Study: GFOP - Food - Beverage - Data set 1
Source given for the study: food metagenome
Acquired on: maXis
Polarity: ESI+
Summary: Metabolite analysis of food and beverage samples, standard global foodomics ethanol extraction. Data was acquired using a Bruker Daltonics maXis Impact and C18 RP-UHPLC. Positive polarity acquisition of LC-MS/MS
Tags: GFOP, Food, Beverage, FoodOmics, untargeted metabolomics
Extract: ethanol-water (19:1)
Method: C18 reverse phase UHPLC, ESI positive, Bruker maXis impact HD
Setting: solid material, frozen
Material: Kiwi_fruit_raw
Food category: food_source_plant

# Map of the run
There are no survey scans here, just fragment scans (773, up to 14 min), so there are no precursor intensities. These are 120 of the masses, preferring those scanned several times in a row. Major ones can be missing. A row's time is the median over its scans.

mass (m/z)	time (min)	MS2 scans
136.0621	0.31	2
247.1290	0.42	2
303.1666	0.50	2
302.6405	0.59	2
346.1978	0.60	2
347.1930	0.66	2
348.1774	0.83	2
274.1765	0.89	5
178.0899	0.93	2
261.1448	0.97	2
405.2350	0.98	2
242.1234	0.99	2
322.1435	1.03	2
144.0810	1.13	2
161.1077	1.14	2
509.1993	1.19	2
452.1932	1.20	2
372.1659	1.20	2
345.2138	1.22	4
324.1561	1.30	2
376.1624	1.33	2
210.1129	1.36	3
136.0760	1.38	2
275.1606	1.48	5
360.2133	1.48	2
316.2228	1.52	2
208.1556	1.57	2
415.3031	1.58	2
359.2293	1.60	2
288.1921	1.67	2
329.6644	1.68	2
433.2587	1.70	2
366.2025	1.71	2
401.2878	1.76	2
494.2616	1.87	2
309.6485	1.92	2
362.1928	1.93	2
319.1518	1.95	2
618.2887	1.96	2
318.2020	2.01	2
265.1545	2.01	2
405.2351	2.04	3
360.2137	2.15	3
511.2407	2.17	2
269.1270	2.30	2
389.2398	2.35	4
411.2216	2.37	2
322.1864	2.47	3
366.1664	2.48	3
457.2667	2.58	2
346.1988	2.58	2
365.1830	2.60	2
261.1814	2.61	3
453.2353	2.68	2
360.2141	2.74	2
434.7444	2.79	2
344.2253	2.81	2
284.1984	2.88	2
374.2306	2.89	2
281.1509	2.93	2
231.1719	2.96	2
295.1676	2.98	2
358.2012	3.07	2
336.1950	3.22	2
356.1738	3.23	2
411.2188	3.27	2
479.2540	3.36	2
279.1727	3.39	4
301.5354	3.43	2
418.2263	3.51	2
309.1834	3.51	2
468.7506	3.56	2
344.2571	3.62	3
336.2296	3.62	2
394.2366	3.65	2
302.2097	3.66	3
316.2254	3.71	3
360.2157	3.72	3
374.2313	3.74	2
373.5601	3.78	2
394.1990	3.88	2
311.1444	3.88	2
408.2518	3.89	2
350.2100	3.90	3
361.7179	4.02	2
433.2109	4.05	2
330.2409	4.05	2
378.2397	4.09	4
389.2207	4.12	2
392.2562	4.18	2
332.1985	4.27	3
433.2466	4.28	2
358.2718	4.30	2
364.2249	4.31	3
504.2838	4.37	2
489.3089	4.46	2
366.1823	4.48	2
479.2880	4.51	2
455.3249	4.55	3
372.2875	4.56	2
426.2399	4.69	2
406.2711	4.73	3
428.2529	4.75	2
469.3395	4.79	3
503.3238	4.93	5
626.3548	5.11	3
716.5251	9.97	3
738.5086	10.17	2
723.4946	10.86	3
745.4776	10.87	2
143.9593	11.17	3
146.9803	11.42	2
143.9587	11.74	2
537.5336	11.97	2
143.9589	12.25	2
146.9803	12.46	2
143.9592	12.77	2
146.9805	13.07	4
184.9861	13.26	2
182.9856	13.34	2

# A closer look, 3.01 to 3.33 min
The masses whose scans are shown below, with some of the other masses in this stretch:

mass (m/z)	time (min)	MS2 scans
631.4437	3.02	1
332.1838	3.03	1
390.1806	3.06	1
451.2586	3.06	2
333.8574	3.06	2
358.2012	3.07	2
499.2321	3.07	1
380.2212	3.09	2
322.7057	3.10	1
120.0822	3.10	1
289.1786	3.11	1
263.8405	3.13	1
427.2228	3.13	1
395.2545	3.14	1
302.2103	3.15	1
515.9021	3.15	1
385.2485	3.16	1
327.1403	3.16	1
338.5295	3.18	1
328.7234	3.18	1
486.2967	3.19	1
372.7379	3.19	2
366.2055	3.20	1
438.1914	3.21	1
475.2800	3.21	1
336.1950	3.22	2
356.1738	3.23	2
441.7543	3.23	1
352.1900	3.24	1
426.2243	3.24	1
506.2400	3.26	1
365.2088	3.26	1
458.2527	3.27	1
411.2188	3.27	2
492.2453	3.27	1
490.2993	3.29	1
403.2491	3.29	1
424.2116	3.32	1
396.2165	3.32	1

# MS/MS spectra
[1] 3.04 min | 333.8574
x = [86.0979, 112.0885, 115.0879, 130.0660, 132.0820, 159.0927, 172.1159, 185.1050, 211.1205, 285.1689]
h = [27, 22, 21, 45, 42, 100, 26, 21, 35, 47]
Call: Small ions: 132.0820 C9H10N+, 130.0660 C9H8N+, 115.0879 C5H11N2O+. Often a marker: 130.0660 (indole methylene); isomers are possible.

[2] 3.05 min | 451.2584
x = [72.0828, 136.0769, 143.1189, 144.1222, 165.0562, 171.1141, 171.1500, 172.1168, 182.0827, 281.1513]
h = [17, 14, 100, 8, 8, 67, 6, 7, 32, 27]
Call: Small ions: 143.1189 C7H15N2O+.

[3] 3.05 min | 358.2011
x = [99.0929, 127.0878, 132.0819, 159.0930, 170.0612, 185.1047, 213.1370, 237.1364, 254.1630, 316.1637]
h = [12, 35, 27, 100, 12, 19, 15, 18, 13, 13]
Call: Small ions: 132.0819 C9H10N+, 127.0878 C6H11N2O+, 99.0929 C5H11N2+.

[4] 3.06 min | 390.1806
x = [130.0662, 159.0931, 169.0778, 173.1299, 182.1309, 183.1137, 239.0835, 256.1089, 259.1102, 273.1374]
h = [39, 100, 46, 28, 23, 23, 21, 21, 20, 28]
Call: Small ions: 130.0662 C9H8N+. Often a marker: 130.0662 (indole methylene); isomers are possible.

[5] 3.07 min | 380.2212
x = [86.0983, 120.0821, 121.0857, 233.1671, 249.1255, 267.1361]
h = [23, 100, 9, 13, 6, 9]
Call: C19H30N3O5+; most likely C19H29N3O5 as [M+H]+. No structure assigned. Estimated probability 0.96. Likely class: Polypeptides.
Assigned peaks:
- 233.1671 = C14H21N2O+
- 249.1255 = C13H17N2O3+
- 267.1361 = C13H19N2O4+
Chance of each structure for C19H29N3O5 [M+H]+:
- 0.22 Ile-Phe-Thr, CCC(C)C(N)C(=O)NC(Cc1ccccc1)C(=O)NC(C(=O)O)C(C)O
- 0.19 Leu-Phe-Thr, CC(C)CC(N)C(=O)NC(Cc1ccccc1)C(=O)NC(C(=O)O)C(C)O
- 0.59 other

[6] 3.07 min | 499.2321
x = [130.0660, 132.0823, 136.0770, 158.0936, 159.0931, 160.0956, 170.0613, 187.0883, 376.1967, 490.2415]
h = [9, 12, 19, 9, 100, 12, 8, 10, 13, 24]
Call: Small ions: 130.0660 C9H8N+.

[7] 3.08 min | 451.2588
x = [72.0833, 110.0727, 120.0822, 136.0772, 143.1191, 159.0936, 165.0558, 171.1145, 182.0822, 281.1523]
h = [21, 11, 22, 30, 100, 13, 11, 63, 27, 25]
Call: Small ions: 143.1191 C7H15N2O+.

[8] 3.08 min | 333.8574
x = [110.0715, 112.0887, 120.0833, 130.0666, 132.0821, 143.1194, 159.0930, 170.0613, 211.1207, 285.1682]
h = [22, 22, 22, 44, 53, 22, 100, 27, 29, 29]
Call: Small ions: 132.0821 C9H10N+, 130.0666 C9H8N+. Often a marker: 130.0666 (indole methylene); isomers are possible.

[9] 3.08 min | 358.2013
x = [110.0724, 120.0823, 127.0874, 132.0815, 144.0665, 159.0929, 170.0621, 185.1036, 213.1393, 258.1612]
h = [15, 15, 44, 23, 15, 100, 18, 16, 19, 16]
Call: Small ions: 144.0665 C6H10NO3+, 132.0815 C9H10N+, 127.0874 C6H11N2O+.

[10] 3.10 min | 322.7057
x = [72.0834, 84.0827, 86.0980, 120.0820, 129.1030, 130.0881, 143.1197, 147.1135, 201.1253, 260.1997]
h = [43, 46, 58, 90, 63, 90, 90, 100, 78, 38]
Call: Unassigned.

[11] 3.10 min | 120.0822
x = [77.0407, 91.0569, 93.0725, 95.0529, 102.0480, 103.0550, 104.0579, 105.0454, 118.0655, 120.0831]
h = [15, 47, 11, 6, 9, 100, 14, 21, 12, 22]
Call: Mass differences fit NH3 to 103.0550, HCN to 93.0725. Small ions: 118.0655 C8H8N+, 103.0550 C8H7+.

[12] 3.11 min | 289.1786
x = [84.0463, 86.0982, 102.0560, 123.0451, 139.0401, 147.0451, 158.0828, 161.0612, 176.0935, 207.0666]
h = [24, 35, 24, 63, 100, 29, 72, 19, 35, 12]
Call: Mass differences fit C8H13NO5 to 86.0982. Small ions: 139.0401 C7H7O3+, 123.0451 C7H7O2+, 102.0560 C4H8NO2+.

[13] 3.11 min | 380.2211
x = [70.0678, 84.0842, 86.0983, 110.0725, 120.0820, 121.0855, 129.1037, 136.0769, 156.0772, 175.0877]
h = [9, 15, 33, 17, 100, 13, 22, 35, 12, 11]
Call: C19H30N3O5+; most likely C19H29N3O5 as [M+H]+. No structure assigned. This scan alone may not settle the call. Estimated probability 0.80.
Assigned peaks:
- 110.0725 = C5H8N3+
- 156.0772 = C6H10N3O2+
- 175.0877 = C10H11N2O+
Chance of each structure for C19H29N3O5 [M+H]+:
- 0.16 Ile-Phe-Thr, CCC(C)C(N)C(=O)NC(Cc1ccccc1)C(=O)NC(C(=O)O)C(C)O
- 0.14 Leu-Phe-Thr, CC(C)CC(N)C(=O)NC(Cc1ccccc1)C(=O)NC(C(=O)O)C(C)O
- 0.70 other

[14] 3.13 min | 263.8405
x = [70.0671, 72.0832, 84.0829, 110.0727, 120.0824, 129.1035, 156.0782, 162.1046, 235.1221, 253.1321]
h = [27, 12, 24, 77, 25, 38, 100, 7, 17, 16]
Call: Not annotated.

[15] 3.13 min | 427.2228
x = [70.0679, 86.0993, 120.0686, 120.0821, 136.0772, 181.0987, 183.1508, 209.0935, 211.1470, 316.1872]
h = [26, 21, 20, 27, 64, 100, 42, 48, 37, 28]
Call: Unknown.

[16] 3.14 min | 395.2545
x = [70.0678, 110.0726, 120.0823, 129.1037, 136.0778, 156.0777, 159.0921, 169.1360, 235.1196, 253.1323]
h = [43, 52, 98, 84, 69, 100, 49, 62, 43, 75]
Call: Small ions: 159.0921 C10H11N2+. Often a marker: 159.0921 (tryptophan immonium); isomers are possible.

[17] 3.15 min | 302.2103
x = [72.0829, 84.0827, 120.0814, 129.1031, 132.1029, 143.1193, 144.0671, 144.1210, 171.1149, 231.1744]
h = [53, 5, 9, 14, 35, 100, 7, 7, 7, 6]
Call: C14H28N3O4+; most likely C14H27N3O4 as [M+H]+. No structure assigned. Estimated probability 0.97.
Assigned peaks:
- 132.1029 = C6H14NO2+
- 143.1193 = C7H15N2O+
Chance of each structure for C14H27N3O4 [M+H]+:
- 0.09 Ala-Val-Leu, CC(C)CC(NC(=O)C(NC(=O)C(C)N)C(C)C)C(=O)O
- 0.09 Ala-Val-Ile, CCC(C)C(NC(=O)C(NC(=O)C(C)N)C(C)C)C(=O)O
- 0.82 other

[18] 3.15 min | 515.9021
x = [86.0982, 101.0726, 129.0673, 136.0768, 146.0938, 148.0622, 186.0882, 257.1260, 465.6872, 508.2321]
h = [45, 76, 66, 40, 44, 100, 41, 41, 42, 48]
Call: No confident match or formula.

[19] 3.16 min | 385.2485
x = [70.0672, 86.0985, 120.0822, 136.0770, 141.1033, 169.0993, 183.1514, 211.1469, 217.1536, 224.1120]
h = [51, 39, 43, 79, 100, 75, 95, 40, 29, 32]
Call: Small ions: 141.1033 C7H13N2O+.

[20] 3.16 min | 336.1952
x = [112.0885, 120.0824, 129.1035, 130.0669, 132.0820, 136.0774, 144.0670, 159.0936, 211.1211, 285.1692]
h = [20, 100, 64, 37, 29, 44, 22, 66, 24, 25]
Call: Small ions: 144.0670 C6H10NO3+, 132.0820 C9H10N+.

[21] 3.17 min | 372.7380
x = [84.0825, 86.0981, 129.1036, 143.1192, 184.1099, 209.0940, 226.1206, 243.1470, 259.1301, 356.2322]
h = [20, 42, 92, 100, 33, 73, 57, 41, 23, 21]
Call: Small ions: 143.1192 C7H15N2O+.

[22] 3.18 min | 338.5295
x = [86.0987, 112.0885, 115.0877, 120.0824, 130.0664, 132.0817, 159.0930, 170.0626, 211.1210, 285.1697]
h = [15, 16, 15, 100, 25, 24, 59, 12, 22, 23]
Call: Small ions: 132.0817 C9H10N+, 130.0664 C9H8N+, 115.0877 C5H11N2O+. Often a marker: 130.0664 (indole methylene); isomers are possible.

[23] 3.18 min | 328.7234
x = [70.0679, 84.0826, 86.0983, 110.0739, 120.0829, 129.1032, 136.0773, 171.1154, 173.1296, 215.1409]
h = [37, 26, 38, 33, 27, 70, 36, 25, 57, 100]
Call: Unassigned.

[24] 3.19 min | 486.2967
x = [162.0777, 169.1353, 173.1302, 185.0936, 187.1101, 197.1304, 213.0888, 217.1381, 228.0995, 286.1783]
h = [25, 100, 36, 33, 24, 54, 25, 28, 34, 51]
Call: Unknown.

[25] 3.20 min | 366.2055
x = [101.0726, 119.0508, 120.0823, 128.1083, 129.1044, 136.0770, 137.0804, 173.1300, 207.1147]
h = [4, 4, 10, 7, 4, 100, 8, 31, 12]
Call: C18H28N3O5+; most likely C18H27N3O5 as [M+H]+. No structure assigned. Estimated probability 1.00.
Assigned peaks:
- 128.1083 = C7H14NO+
- 173.1300 = C8H17N2O2+
- 207.1147 = C11H15N2O2+
Chance of each structure for C18H27N3O5 [M+H]+:
- 0.05 Ala-Tyr-Leu, CC(C)CC(NC(=O)C(Cc1ccc(O)cc1)NC(=O)C(C)N)C(=O)O
- 0.04 Ala-Tyr-Ile, CCC(C)C(NC(=O)C(Cc1ccc(O)cc1)NC(=O)C(C)N)C(=O)O
- 0.04 Tyr-Ala-Leu, CC(C)CC(NC(=O)C(C)NC(=O)C(N)Cc1ccc(O)cc1)C(=O)O
- 0.87 other

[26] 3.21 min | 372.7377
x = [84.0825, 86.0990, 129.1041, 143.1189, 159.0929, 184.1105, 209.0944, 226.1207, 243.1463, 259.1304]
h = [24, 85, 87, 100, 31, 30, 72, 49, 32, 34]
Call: Small ions: 143.1189 C7H15N2O+.

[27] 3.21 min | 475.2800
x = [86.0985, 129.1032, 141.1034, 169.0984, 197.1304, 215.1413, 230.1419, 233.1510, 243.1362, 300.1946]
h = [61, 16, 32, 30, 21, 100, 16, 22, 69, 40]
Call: Small ions: 141.1034 C7H13N2O+.

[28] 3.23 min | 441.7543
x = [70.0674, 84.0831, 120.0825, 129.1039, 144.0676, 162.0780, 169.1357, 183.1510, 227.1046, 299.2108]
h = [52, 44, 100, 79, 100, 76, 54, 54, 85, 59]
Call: Unassigned.

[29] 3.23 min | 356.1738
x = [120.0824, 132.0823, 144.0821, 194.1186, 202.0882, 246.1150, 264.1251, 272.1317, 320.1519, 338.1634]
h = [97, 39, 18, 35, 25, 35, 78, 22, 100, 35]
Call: Mass differences fit H2O to 338.1634, 2 H2O to 320.1519. Small ions: 144.0821 C10H10N+.

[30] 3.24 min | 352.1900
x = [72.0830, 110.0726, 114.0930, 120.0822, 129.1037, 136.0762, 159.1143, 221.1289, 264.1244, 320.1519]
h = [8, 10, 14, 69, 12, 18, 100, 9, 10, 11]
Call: [M+H]+ of C17H25N3O5; a weak lead is Ser-Val-Phe, CC(C)C(NC(=O)C(N)CO)C(=O)NC(Cc1ccccc1)C(=O)O or something close to it. Estimated probability 0.52.
Assigned peaks:
- 159.1143 = C7H15N2O2+
- 221.1289 = C12H17N2O2+
- 264.1244 = C14H18NO4+ loss of C3H8N2O

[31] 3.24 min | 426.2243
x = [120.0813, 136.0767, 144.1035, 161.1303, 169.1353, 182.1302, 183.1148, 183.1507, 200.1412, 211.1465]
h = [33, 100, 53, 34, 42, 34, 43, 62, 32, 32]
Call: Tentative composition C20H32N3O7+. Estimated probability 0.57.
Assigned peaks:
- 182.1302 = C9H16N3O+
- 183.1507 = C10H19N2O+

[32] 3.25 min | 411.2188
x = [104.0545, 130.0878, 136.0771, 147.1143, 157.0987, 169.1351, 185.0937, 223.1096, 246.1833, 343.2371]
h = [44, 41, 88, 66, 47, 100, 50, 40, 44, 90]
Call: Small ions: 169.1351 C9H17N2O+.

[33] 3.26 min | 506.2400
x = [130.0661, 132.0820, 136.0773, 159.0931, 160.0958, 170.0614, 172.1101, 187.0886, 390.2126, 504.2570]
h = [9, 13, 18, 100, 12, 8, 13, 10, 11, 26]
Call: Small ions: 132.0820 C9H10N+, 130.0661 C9H8N+.

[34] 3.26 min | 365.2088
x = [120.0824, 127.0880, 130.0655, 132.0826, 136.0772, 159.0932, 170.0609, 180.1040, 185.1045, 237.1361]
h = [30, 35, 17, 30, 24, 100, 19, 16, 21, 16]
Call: Small ions: 130.0655 C9H8N+, 127.0880 C6H11N2O+. Often a marker: 130.0655 (indole methylene); isomers are possible.

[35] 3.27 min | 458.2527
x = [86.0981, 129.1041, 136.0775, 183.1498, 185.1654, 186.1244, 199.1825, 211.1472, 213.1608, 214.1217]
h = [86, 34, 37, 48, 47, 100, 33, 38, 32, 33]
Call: Unknown.

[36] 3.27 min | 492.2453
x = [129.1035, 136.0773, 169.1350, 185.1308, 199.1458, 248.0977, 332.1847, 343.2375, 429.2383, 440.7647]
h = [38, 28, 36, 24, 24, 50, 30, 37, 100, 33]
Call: Tentative composition C23H34N5O7+. The call may need more than this one scan. Estimated probability 0.56.
Assigned peaks:
- 169.1350 = C9H17N2O+
- 199.1458 = C10H19N2O2+
Chance of each structure for C23H33N5O7 [M+H]+:
- 0.11 CC(C)C(NC(=O)C(N)CO)C(=O)NC(C(=O)NC(Cc1c[nH]c2ccccc12)C(=O)O)C(C)O (in silico)
- 0.89 other

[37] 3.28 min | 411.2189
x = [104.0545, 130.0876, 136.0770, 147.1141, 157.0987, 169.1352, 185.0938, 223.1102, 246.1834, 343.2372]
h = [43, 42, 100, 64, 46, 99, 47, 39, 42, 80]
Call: Small ions: 130.0876 C6H12NO2+.

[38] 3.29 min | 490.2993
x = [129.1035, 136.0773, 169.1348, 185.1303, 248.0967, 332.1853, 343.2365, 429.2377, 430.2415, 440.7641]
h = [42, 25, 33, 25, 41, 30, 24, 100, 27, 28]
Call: Small ions: 169.1348 C9H17N2O+.

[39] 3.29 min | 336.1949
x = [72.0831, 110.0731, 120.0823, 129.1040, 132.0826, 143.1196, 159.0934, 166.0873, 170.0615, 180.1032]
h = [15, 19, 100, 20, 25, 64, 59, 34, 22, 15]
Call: Tentative composition C17H26N3O4+. This scan alone may not settle the call. Much of the strong signal is not assigned to this ion.

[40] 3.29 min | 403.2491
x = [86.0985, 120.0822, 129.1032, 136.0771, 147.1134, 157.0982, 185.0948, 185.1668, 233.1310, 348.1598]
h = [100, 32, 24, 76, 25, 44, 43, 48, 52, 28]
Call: Small ions: 147.1134 C6H15N2O2+.

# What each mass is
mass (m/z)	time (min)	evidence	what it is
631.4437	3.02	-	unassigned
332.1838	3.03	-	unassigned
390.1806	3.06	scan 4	unassigned
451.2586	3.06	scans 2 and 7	unassigned
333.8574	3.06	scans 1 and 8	unassigned
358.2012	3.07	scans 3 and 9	unassigned
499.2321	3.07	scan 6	unassigned
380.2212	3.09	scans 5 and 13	probably C19H29N3O5 [M+H]+
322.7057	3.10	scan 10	unassigned
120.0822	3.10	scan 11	unassigned
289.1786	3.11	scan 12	unassigned
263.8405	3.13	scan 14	unassigned
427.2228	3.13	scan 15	unassigned
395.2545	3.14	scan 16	unassigned
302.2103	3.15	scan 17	probably C14H27N3O4 [M+H]+
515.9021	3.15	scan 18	unassigned
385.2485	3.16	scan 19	unassigned
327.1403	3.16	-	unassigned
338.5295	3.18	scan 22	unassigned
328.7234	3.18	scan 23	unassigned
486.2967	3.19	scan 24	unassigned
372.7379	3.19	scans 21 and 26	unassigned
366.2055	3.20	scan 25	probably C18H27N3O5 [M+H]+
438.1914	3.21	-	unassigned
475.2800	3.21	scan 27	unassigned
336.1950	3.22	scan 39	tentatively C17H26N3O4+ (the spectrum may be mixed)
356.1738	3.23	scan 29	unassigned
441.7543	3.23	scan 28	unassigned
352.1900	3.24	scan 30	tentatively Ser-Val-Phe or an isomer, C17H25N3O5 [M+H]+
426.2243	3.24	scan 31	tentatively C20H32N3O7+
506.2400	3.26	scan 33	unassigned
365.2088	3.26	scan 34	unassigned
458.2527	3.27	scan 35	unassigned
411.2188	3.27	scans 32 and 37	unassigned
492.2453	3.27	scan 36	tentatively C23H34N5O7+
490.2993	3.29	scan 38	unassigned
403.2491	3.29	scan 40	unassigned
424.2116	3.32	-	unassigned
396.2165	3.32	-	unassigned